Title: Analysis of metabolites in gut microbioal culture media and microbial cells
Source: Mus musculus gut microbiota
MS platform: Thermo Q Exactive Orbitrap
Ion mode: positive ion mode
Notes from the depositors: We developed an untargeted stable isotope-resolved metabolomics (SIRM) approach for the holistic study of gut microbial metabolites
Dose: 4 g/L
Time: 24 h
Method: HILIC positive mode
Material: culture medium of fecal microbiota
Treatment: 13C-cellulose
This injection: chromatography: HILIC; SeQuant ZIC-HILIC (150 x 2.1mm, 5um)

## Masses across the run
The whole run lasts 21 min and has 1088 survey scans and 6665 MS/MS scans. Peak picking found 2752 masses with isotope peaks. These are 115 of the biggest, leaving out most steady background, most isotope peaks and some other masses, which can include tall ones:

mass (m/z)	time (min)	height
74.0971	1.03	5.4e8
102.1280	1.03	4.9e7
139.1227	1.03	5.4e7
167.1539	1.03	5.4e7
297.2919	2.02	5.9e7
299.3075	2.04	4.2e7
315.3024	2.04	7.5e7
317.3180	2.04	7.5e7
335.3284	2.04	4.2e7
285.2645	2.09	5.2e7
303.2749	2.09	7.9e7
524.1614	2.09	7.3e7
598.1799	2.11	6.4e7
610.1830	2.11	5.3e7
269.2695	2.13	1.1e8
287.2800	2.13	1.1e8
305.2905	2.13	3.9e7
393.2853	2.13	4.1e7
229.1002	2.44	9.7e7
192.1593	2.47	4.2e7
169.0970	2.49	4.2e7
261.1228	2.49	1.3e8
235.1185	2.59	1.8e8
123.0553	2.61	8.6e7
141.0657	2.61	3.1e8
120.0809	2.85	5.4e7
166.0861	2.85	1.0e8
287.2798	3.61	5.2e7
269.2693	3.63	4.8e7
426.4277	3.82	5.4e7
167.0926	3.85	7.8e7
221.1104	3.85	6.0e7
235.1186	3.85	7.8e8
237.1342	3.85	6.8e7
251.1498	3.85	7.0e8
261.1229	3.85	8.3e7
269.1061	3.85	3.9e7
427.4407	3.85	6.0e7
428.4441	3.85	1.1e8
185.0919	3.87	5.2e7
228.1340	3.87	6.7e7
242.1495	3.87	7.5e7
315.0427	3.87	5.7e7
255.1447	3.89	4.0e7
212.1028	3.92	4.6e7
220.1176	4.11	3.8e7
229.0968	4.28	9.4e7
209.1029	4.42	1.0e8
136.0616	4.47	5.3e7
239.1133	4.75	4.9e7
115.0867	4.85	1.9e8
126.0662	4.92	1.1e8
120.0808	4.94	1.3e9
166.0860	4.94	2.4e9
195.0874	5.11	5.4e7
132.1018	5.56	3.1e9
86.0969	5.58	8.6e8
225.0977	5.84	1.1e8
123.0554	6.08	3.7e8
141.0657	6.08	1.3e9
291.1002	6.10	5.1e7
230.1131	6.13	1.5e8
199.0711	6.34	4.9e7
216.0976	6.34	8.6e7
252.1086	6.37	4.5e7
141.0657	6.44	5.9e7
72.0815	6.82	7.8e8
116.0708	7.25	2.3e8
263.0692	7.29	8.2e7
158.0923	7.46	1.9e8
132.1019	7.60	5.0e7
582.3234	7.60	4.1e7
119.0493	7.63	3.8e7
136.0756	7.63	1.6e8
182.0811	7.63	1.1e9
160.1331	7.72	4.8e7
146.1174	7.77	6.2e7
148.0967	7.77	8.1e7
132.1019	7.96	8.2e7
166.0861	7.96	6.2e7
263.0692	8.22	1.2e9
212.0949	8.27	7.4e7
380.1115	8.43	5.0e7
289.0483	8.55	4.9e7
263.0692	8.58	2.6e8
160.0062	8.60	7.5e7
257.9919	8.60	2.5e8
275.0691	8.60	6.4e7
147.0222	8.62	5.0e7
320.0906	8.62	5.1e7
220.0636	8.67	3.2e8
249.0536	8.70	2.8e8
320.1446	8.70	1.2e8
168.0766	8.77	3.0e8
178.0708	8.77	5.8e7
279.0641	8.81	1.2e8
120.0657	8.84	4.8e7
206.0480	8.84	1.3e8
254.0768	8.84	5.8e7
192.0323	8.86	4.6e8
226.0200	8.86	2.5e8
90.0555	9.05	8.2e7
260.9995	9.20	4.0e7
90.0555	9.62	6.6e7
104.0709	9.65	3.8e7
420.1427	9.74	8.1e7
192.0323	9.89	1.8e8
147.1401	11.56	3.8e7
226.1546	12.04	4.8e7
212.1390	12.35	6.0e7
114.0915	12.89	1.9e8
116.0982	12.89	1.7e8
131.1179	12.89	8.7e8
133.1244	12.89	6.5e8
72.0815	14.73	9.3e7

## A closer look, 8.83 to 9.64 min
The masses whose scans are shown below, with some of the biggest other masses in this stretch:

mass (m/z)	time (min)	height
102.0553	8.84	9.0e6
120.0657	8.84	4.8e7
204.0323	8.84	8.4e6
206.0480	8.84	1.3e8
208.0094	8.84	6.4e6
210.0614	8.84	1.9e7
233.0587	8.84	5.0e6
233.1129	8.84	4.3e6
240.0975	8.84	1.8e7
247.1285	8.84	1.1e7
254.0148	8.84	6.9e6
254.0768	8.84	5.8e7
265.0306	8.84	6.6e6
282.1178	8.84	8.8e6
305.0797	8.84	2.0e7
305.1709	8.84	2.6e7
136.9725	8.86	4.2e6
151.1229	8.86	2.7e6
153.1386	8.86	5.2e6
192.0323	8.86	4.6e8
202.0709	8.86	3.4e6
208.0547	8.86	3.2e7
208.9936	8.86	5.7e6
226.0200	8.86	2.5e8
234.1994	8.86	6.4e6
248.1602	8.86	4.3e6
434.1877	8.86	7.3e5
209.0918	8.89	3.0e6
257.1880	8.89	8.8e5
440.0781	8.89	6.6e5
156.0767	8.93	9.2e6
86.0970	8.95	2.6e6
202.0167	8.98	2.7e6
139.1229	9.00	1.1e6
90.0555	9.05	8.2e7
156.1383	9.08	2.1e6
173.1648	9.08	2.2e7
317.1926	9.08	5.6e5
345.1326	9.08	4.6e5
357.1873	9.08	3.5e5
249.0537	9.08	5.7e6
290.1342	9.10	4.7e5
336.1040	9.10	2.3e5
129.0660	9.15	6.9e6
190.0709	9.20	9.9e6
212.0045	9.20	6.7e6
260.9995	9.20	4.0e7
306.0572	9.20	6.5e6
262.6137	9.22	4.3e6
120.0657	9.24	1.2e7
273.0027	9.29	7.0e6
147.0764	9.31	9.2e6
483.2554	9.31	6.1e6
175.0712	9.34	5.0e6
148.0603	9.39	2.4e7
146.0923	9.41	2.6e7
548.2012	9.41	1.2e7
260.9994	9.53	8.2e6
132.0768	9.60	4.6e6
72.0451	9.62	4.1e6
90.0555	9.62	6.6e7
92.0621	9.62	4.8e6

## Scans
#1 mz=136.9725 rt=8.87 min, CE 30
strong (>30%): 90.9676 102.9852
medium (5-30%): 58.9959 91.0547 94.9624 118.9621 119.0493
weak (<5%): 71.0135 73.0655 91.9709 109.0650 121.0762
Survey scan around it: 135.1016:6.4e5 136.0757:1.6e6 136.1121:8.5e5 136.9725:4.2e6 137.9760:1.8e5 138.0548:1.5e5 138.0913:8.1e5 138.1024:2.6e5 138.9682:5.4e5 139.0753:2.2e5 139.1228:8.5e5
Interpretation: Ion formula C3H5O2S2+; adduct and structure open. Possibly formed in the source.
Assigned peaks:
  118.9621: C3H3OS2+
  102.9852: C3H3O2S+
  94.9624: CH3OS2+
  90.9676: C2H3S2+
  58.9959: C2H3S+

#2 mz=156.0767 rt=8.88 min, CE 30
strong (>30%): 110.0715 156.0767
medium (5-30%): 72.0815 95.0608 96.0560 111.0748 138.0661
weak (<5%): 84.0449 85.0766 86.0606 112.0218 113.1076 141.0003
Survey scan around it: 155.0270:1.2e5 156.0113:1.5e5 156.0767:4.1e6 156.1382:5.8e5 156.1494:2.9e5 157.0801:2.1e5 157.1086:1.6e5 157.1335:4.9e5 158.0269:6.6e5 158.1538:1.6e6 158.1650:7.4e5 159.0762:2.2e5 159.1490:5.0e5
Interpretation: Ion formula C6H10N3O2+; adduct and structure open. Class: Carboxylic acids and derivatives.
Assigned peaks:
  156.0767: C6H10N3O2+ precursor
  138.0661: C6H8N3O+
  110.0715: C5H8N3+
  96.0560: C4H6N3+
  95.0608: C5H7N2+
  85.0766: C4H9N2+
  72.0815: C4H10N+

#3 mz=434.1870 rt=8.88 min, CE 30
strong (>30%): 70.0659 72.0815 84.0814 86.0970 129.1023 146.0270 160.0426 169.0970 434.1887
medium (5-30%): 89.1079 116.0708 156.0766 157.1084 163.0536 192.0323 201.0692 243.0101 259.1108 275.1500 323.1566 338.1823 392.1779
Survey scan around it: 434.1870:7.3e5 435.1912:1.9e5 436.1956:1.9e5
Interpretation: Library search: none. Formula: undetermined. Precursor loses C2H2O to 392.1779. Fragments with one fitting formula: 157.1084 C6H13N4O+, 156.0766 C6H10N3O2+, 129.1023 C6H13N2O+, 116.0708 C5H10NO2+, 89.1079 C4H13N2+, 86.0970 C5H12N+, 84.0814 C5H10N+, 72.0815 C4H10N+, 70.0659 C4H8N+.

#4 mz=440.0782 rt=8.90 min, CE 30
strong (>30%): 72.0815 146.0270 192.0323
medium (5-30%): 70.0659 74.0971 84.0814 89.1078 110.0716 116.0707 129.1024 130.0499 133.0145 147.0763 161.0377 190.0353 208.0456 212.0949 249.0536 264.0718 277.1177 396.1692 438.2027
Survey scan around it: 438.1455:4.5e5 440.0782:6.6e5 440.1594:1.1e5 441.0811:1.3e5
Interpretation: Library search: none. Ranked ion formulas (unconfirmed): C14H22N3O9S2+ 0.39. Fragments with one fitting formula: 147.0763 C5H11N2O3+, 130.0499 C5H8NO3+, 129.1024 C6H13N2O+, 116.0707 C5H10NO2+, 110.0716 C5H8N3+, 89.1078 C4H13N2+, 84.0814 C5H10N+, 74.0971 C4H12N+, 72.0815 C4H10N+, 70.0659 C4H8N+.

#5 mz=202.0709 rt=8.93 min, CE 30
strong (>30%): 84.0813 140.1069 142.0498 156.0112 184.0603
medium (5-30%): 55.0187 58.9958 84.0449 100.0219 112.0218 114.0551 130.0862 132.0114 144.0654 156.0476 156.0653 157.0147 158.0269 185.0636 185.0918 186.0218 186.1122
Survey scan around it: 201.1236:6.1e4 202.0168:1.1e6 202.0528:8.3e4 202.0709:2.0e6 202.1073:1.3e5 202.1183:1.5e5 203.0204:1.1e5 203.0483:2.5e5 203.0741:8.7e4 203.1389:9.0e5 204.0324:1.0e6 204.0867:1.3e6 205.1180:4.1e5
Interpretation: Ion formula C8H12NO5+; adduct and structure open.
Assigned peaks:
  184.0603: C8H10NO4+
  156.0653: C7H10NO3+
  144.0654: C6H10NO3+
  142.0498: C6H8NO3+
  130.0862: C6H12NO2+
  114.0551: C5H8NO2+
  84.0813: C5H10N+
  84.0449: C4H6NO+
  55.0187: C3H3O+
Structure candidates for C8H11NO5 [M+H]+, most likely first:
  1-(2-carboxyethyl)-5-oxopyrrolidine-2-carboxylic acid, O=C(O)CCN1C(=O)CCC1C(=O)O, p=0.20
  other, p=0.80

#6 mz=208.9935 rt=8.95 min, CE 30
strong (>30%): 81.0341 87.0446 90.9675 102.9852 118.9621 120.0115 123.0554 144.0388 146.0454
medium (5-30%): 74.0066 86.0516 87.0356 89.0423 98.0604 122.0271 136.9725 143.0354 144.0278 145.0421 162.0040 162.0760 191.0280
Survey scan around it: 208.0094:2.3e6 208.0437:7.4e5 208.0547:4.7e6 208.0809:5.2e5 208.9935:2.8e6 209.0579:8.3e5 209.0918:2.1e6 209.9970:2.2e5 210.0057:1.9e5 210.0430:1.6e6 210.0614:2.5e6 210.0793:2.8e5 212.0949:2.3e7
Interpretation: Ion formula C6H9O4S2+; adduct and structure open. This ion alone may not settle the call. Much of the strong signal is not assigned to this ion. The spectrum may be mixed.

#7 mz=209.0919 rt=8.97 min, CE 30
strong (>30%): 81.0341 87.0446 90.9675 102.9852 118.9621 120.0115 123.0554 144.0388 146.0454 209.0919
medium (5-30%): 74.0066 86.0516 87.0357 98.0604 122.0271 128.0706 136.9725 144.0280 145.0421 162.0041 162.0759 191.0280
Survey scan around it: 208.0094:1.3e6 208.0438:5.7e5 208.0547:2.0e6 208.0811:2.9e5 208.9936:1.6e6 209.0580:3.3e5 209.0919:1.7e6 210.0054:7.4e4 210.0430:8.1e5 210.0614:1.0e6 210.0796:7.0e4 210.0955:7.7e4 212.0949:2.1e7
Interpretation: Ion formula probably C10H13N2O3+. This scan alone may not settle the call. Much of the strong signal is not assigned to this ion. The spectrum may be mixed.

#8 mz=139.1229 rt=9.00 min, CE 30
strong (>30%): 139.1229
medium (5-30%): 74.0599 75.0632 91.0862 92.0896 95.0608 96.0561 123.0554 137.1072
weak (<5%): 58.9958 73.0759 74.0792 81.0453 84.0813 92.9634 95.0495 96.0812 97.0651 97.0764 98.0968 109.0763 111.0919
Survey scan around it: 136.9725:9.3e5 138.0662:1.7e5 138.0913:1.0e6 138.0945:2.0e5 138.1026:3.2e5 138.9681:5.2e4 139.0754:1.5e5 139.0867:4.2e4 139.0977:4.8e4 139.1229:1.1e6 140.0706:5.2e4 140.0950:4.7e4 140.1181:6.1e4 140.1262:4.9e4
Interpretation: Ion formula C8H15N2+; adduct and structure open. This ion alone may not settle the call.

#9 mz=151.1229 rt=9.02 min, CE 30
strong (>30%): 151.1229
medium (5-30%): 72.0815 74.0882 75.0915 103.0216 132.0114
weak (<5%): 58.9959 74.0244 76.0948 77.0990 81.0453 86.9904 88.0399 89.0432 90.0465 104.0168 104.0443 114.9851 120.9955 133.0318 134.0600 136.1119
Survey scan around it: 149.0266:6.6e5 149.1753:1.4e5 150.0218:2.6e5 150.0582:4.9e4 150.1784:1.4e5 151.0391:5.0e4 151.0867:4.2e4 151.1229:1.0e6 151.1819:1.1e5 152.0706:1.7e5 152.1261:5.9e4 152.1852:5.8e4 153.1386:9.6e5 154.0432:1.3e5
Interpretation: Ion formula probably C9H15N2+.

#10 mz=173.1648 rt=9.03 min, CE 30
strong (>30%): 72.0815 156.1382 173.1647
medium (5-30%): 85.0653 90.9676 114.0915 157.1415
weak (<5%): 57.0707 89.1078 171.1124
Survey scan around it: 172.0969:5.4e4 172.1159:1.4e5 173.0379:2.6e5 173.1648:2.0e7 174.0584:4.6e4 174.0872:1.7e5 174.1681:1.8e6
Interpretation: C9H21N2O+; most likely C9H20N2O as [M+H]+. No structure assigned. Class: Carboximidic acids and derivatives.
Assigned peaks:
  173.1647: C9H21N2O+ precursor
  156.1382: C9H18NO+
  114.0915: C6H12NO+
  85.0653: C5H9O+
  72.0815: C4H10N+

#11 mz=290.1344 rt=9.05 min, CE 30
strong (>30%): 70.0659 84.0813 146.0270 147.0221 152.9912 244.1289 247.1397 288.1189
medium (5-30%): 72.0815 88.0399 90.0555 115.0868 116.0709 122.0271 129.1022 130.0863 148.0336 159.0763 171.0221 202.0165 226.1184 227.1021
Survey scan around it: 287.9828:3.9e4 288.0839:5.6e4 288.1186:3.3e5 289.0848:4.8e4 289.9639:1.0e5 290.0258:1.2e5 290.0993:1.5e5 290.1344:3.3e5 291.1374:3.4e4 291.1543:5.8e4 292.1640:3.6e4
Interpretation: C11H20N3O6+; most likely C11H19N3O6 as [M+H]+. No structure assigned.
Assigned peaks:
  244.1289: C10H18N3O4+
  227.1021: C10H15N2O4+
  226.1184: C10H16N3O3+
  159.0763: C6H11N2O3+
  130.0863: C6H12NO2+
  129.1022: C6H13N2O+
  116.0709: C5H10NO2+
  115.0868: C5H11N2O+
  90.0555: C3H8NO2+
  88.0399: C3H6NO2+
  84.0813: C5H10N+
  72.0815: C4H10N+
  70.0659: C4H8N+

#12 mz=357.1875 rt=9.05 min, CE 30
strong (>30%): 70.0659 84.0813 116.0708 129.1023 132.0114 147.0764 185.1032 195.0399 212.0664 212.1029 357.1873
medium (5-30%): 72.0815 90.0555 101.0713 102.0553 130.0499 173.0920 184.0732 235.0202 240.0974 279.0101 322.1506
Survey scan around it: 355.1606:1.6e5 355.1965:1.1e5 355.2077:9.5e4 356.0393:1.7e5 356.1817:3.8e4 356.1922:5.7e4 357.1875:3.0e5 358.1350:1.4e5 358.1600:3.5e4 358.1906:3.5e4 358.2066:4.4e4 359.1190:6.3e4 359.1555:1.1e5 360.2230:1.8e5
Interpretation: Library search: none. Formula: undetermined. Precursor loses H2O + NH3 to 322.1506. Fragments with one fitting formula: 147.0764 C5H11N2O3+, 130.0499 C5H8NO3+, 129.1023 C6H13N2O+, 116.0708 C5H10NO2+, 102.0553 C4H8NO2+, 101.0713 C4H9N2O+, 90.0555 C3H8NO2+, 84.0813 C5H10N+, 72.0815 C4H10N+, 70.0659 C4H8N+.

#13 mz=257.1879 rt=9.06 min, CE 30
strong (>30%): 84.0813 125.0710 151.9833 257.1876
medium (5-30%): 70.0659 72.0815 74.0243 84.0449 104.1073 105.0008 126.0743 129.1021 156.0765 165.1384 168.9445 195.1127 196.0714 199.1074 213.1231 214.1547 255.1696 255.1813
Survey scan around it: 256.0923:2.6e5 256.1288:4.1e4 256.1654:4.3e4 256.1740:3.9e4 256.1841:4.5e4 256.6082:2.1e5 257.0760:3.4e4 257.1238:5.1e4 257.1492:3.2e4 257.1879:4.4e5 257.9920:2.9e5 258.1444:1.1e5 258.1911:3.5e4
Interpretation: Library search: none. Formula: undetermined. Fragments with one fitting formula: 125.0710 C6H9N2O+, 104.1073 C5H14NO+, 84.0813 C5H10N+, 84.0449 C4H6NO+, 74.0243 C2H4NO2+, 72.0815 C4H10N+, 70.0659 C4H8N+.

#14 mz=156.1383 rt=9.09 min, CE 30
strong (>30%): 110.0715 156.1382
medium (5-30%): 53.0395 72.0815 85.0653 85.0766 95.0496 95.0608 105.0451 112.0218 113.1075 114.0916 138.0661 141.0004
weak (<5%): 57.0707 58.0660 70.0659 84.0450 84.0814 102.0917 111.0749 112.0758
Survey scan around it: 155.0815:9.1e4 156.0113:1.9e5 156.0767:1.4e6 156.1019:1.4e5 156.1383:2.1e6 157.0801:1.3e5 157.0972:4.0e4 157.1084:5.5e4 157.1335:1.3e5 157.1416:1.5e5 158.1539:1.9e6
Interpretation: Appears at about the same time as scan 10, and together they fit one molecule, C9H20N2O, as [M+H]+ there and [M+H-NH3]+ here. That would make the ion C9H18NO+.

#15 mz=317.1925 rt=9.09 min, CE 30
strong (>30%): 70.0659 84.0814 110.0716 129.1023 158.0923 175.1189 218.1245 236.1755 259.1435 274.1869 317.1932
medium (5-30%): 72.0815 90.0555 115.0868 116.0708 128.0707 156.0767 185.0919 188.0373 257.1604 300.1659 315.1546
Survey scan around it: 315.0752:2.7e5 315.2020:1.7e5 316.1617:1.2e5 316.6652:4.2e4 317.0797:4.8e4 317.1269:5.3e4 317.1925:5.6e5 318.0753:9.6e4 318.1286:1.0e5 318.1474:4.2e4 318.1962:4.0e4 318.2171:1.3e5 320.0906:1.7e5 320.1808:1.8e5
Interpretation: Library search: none. Ranked ion formulas (unconfirmed): C12H25N6O4+ 0.89. The first would be C12H24N6O4 as [M+H]+. If C12H25N6O4+: assigned ions: 300.1659 C12H22N5O4+, 274.1869 C11H24N5O3+, 257.1604 C11H21N4O3+, 218.1245 C7H16N5O3+, 185.0919 C8H13N2O3+, 175.1189 C6H15N4O2+, 158.0923 C6H12N3O2+, 156.0767 C6H10N3O2+, 129.1023 C6H13N2O+, 128.0707 C6H10NO2+, 116.0708 C5H10NO2+, 115.0868 C5H11N2O+, 110.0716 C5H8N3+, 90.0555 C3H8NO2+, 84.0814 C5H10N+, 72.0815 C4H10N+, 70.0659 C4H8N+. Precursor loses NH3 to 300.1659, HNCO to 274.1869.

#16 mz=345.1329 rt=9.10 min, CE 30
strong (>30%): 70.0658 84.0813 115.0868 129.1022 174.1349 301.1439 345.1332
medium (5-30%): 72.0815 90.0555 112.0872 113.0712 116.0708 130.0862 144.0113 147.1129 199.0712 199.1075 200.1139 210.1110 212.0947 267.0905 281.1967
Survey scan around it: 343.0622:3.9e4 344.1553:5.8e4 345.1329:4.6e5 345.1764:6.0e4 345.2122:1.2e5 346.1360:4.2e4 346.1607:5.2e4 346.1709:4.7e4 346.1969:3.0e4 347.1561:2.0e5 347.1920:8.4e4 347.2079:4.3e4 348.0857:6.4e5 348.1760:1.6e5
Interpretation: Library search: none. Ranked ion formulas (unconfirmed): C12H21N6O4S+ 0.16. Precursor loses CO2 to 301.1439. Fragments with one fitting formula: 174.1349 C6H16N5O+, 147.1129 C6H15N2O2+, 130.0862 C6H12NO2+, 129.1022 C6H13N2O+, 116.0708 C5H10NO2+, 115.0868 C5H11N2O+, 113.0712 C5H9N2O+, 112.0872 C5H10N3+, 90.0555 C3H8NO2+, 84.0813 C5H10N+, 72.0815 C4H10N+, 70.0658 C4H8N+.

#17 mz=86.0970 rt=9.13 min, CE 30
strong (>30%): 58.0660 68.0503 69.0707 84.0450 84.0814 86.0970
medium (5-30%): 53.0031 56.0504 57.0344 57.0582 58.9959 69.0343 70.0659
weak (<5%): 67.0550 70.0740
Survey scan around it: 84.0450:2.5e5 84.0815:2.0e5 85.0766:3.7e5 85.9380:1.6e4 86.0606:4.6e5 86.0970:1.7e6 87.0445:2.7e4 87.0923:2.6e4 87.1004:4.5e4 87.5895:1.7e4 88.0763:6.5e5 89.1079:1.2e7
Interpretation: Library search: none. Formula: undetermined. Precursor loses NH3 to 69.0707, C2H4 to 58.0660. Fragments with one fitting formula: 84.0814 C5H10N+, 70.0659 C4H8N+.

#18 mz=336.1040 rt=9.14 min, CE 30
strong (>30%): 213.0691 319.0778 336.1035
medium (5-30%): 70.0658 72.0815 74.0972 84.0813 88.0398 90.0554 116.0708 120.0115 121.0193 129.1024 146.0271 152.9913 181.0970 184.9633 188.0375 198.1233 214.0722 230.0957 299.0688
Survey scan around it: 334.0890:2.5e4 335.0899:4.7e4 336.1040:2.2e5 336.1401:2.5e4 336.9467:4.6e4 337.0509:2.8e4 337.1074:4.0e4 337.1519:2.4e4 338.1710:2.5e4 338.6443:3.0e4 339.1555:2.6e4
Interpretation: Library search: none. Ranked ion formulas (unconfirmed): C12H22N3O4S2+ 0.76. The first would be C12H21N3O4S2 as [M+H]+. If C12H22N3O4S2+: assigned product ions: 319.0778 C12H19N2O4S2+, 230.0957 C9H16N3O2S+, 213.0691 C9H13N2O2S+, 198.1233 C9H16N3O2+, 188.0375 C7H10NO3S+, 181.0970 C9H13N2O2+, 146.0271 C5H8NO2S+, 129.1024 C6H13N2O+, 120.0115 C3H6NO2S+, 116.0708 C5H10NO2+, 90.0554 C3H8NO2+, 88.0398 C3H6NO2+, 84.0813 C5H10N+, 74.0972 C4H12N+, 72.0815 C4H10N+, 70.0658 C4H8N+. Precursor loses NH3 to 319.0778.

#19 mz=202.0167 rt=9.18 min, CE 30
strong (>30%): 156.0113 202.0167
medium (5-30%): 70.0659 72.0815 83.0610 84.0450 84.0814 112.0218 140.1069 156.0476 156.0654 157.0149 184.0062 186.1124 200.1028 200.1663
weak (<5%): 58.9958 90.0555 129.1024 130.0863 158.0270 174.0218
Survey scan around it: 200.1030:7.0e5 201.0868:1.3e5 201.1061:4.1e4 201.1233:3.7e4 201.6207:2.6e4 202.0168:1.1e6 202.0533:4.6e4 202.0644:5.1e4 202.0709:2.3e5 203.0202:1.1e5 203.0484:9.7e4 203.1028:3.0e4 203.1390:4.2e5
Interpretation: C7H8NO4S+; most likely C7H7NO4S as [M+H]+. No structure assigned. Much of the strong signal is not assigned to this ion.

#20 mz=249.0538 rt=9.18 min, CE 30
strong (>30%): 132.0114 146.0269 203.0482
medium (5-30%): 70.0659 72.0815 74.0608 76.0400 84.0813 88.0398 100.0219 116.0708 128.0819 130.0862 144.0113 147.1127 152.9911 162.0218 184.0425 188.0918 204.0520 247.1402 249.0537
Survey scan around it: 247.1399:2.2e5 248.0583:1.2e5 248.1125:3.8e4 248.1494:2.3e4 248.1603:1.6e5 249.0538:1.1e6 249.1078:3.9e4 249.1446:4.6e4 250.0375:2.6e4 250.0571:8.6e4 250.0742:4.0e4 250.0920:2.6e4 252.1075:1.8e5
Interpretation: C8H13N2O5S+; most likely C8H12N2O5S as [M+H]+. No structure assigned. Class: Carboxylic acids and derivatives. This scan alone may not settle the call.
Assigned peaks:
  249.0537: C8H13N2O5S+ precursor
  203.0482: C7H11N2O3S+
  162.0218: C5H8NO3S+
  146.0269: C5H8NO2S+
  144.0113: C5H6NO2S+
  132.0114: C4H6NO2S+
  130.0862: C6H12NO2+
  116.0708: C5H10NO2+
  100.0219: C4H6NS+
  88.0398: C3H6NO2+
  84.0813: C5H10N+
  76.0400: C2H6NO2+
  74.0608: C3H8NO+
  72.0815: C4H10N+
  70.0659: C4H8N+
Structure candidates for C8H12N2O5S [M+H]+, most likely first:
  O=C(O)CNC(=O)C1CSCC(C(=O)O)N1 (in silico), p=0.10
  CC(N)C(=O)C1(C(=O)O)NC(C(=O)O)CS1, p=0.05
  CC1(C(=O)O)NC(C(=O)NCC(=O)O)CS1 (in silico), p=0.04
  other, p=0.81

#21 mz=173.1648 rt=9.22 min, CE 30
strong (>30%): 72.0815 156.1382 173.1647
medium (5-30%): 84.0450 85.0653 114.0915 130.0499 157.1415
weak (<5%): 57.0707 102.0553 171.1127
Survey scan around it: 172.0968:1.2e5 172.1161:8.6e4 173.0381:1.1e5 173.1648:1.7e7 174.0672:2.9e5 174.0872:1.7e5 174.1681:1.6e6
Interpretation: C9H21N2O+; most likely C9H20N2O as [M+H]+. No structure assigned. Class: Carboximidic acids and derivatives.
Assigned peaks:
  173.1647: C9H21N2O+ precursor
  156.1382: C9H18NO+
  114.0915: C6H12NO+
  85.0653: C5H9O+
  84.0450: C4H6NO+
  72.0815: C4H10N+

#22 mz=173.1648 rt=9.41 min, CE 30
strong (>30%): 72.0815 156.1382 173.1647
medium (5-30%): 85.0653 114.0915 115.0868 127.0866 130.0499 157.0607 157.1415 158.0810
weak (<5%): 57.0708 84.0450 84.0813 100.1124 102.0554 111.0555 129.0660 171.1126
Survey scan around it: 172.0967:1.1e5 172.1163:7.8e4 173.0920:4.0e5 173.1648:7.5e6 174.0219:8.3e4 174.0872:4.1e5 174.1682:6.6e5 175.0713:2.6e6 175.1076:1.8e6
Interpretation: C9H21N2O+; most likely C9H20N2O as [M+H]+. No structure assigned. Class: Carboximidic acids and derivatives.
Assigned peaks:
  173.1647: C9H21N2O+ precursor
  156.1382: C9H18NO+
  115.0868: C5H11N2O+
  114.0915: C6H12NO+
  85.0653: C5H9O+
  72.0815: C4H10N+

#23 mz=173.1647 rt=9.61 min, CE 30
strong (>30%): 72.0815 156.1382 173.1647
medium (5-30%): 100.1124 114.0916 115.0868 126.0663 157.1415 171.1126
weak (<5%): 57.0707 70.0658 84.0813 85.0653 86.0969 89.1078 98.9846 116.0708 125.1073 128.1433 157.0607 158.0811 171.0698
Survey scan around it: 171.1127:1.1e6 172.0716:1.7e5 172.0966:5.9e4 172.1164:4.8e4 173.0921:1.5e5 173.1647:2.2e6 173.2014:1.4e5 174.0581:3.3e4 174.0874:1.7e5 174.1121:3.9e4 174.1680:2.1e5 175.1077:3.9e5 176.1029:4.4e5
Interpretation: C9H21N2O+; most likely C9H20N2O as [M+H]+. No structure assigned. Class: Carboximidic acids and derivatives.
Assigned peaks:
  173.1647: C9H21N2O+ precursor
  156.1382: C9H18NO+
  115.0868: C5H11N2O+
  114.0916: C6H12NO+
  100.1124: C6H14N+
  85.0653: C5H9O+
  72.0815: C4H10N+

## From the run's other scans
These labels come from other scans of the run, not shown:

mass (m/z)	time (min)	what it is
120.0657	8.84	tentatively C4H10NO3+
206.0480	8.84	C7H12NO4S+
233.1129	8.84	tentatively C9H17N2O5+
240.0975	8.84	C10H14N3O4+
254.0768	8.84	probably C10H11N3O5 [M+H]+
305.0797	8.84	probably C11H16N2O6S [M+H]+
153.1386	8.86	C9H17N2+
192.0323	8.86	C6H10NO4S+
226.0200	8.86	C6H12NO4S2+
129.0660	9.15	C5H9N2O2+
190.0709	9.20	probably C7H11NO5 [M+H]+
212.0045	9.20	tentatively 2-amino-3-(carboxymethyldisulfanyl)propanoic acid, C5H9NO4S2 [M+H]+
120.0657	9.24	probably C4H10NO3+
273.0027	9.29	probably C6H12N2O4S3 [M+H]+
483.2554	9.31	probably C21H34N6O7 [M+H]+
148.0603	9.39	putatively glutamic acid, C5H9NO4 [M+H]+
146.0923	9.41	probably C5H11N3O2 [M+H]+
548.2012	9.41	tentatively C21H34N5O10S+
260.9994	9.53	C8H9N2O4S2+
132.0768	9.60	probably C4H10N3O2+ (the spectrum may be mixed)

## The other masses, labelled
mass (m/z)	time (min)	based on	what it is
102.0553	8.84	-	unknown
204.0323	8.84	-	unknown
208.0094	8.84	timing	probably [M+H-H2O]+ of the molecule that gives 226.0200 (C6H11NO4S2)
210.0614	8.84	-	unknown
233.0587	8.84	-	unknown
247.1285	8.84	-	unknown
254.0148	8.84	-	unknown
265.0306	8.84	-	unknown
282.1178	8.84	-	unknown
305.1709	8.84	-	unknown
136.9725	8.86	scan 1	C3H5O2S2+
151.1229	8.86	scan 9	tentatively C9H15N2+
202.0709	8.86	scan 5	C8H12NO5+
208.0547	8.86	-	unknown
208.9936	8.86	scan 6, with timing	probably [M+H-NH3]+ of the molecule that gives 226.0200 (C6H11NO4S2)
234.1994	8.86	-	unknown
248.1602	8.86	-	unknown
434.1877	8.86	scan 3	unknown
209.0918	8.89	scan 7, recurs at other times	tentatively C10H13N2O3+ (the spectrum may be mixed) (perhaps background, or a peak's tail)
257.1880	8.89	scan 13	unknown
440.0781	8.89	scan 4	unknown
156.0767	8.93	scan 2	C6H10N3O2+
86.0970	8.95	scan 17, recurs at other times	unknown (perhaps background, or a peak's tail)
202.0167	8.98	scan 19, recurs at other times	probably C7H7NO4S [M+H]+ (the spectrum may be mixed) (perhaps background, or a peak's tail)
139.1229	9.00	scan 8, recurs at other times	probably C8H15N2+ (perhaps background, or a peak's tail)
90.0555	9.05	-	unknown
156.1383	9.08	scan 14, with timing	probably [M+H-NH3]+ of the molecule that gives 173.1648 (C9H20N2O)
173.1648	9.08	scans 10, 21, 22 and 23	probably C9H20N2O [M+H]+
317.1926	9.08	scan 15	unknown
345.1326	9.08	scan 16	unknown
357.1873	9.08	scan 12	unknown
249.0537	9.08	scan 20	probably C8H12N2O5S [M+H]+
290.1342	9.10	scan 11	probably C11H19N3O6 [M+H]+
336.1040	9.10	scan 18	unknown
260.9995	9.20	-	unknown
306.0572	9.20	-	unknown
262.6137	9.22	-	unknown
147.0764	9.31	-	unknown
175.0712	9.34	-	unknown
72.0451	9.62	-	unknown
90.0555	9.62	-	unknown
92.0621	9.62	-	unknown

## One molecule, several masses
- At 8.86 min, 3 masses probably come from one molecule, C6H11NO4S2: 226.0200 [M+H]+, 208.0094 [M+H-H2O]+ and 208.9936 [M+H-NH3]+.
- At 9.08 min, 2 masses probably come from one molecule, C9H20N2O: 173.1648 [M+H]+ and 156.1383 [M+H-NH3]+.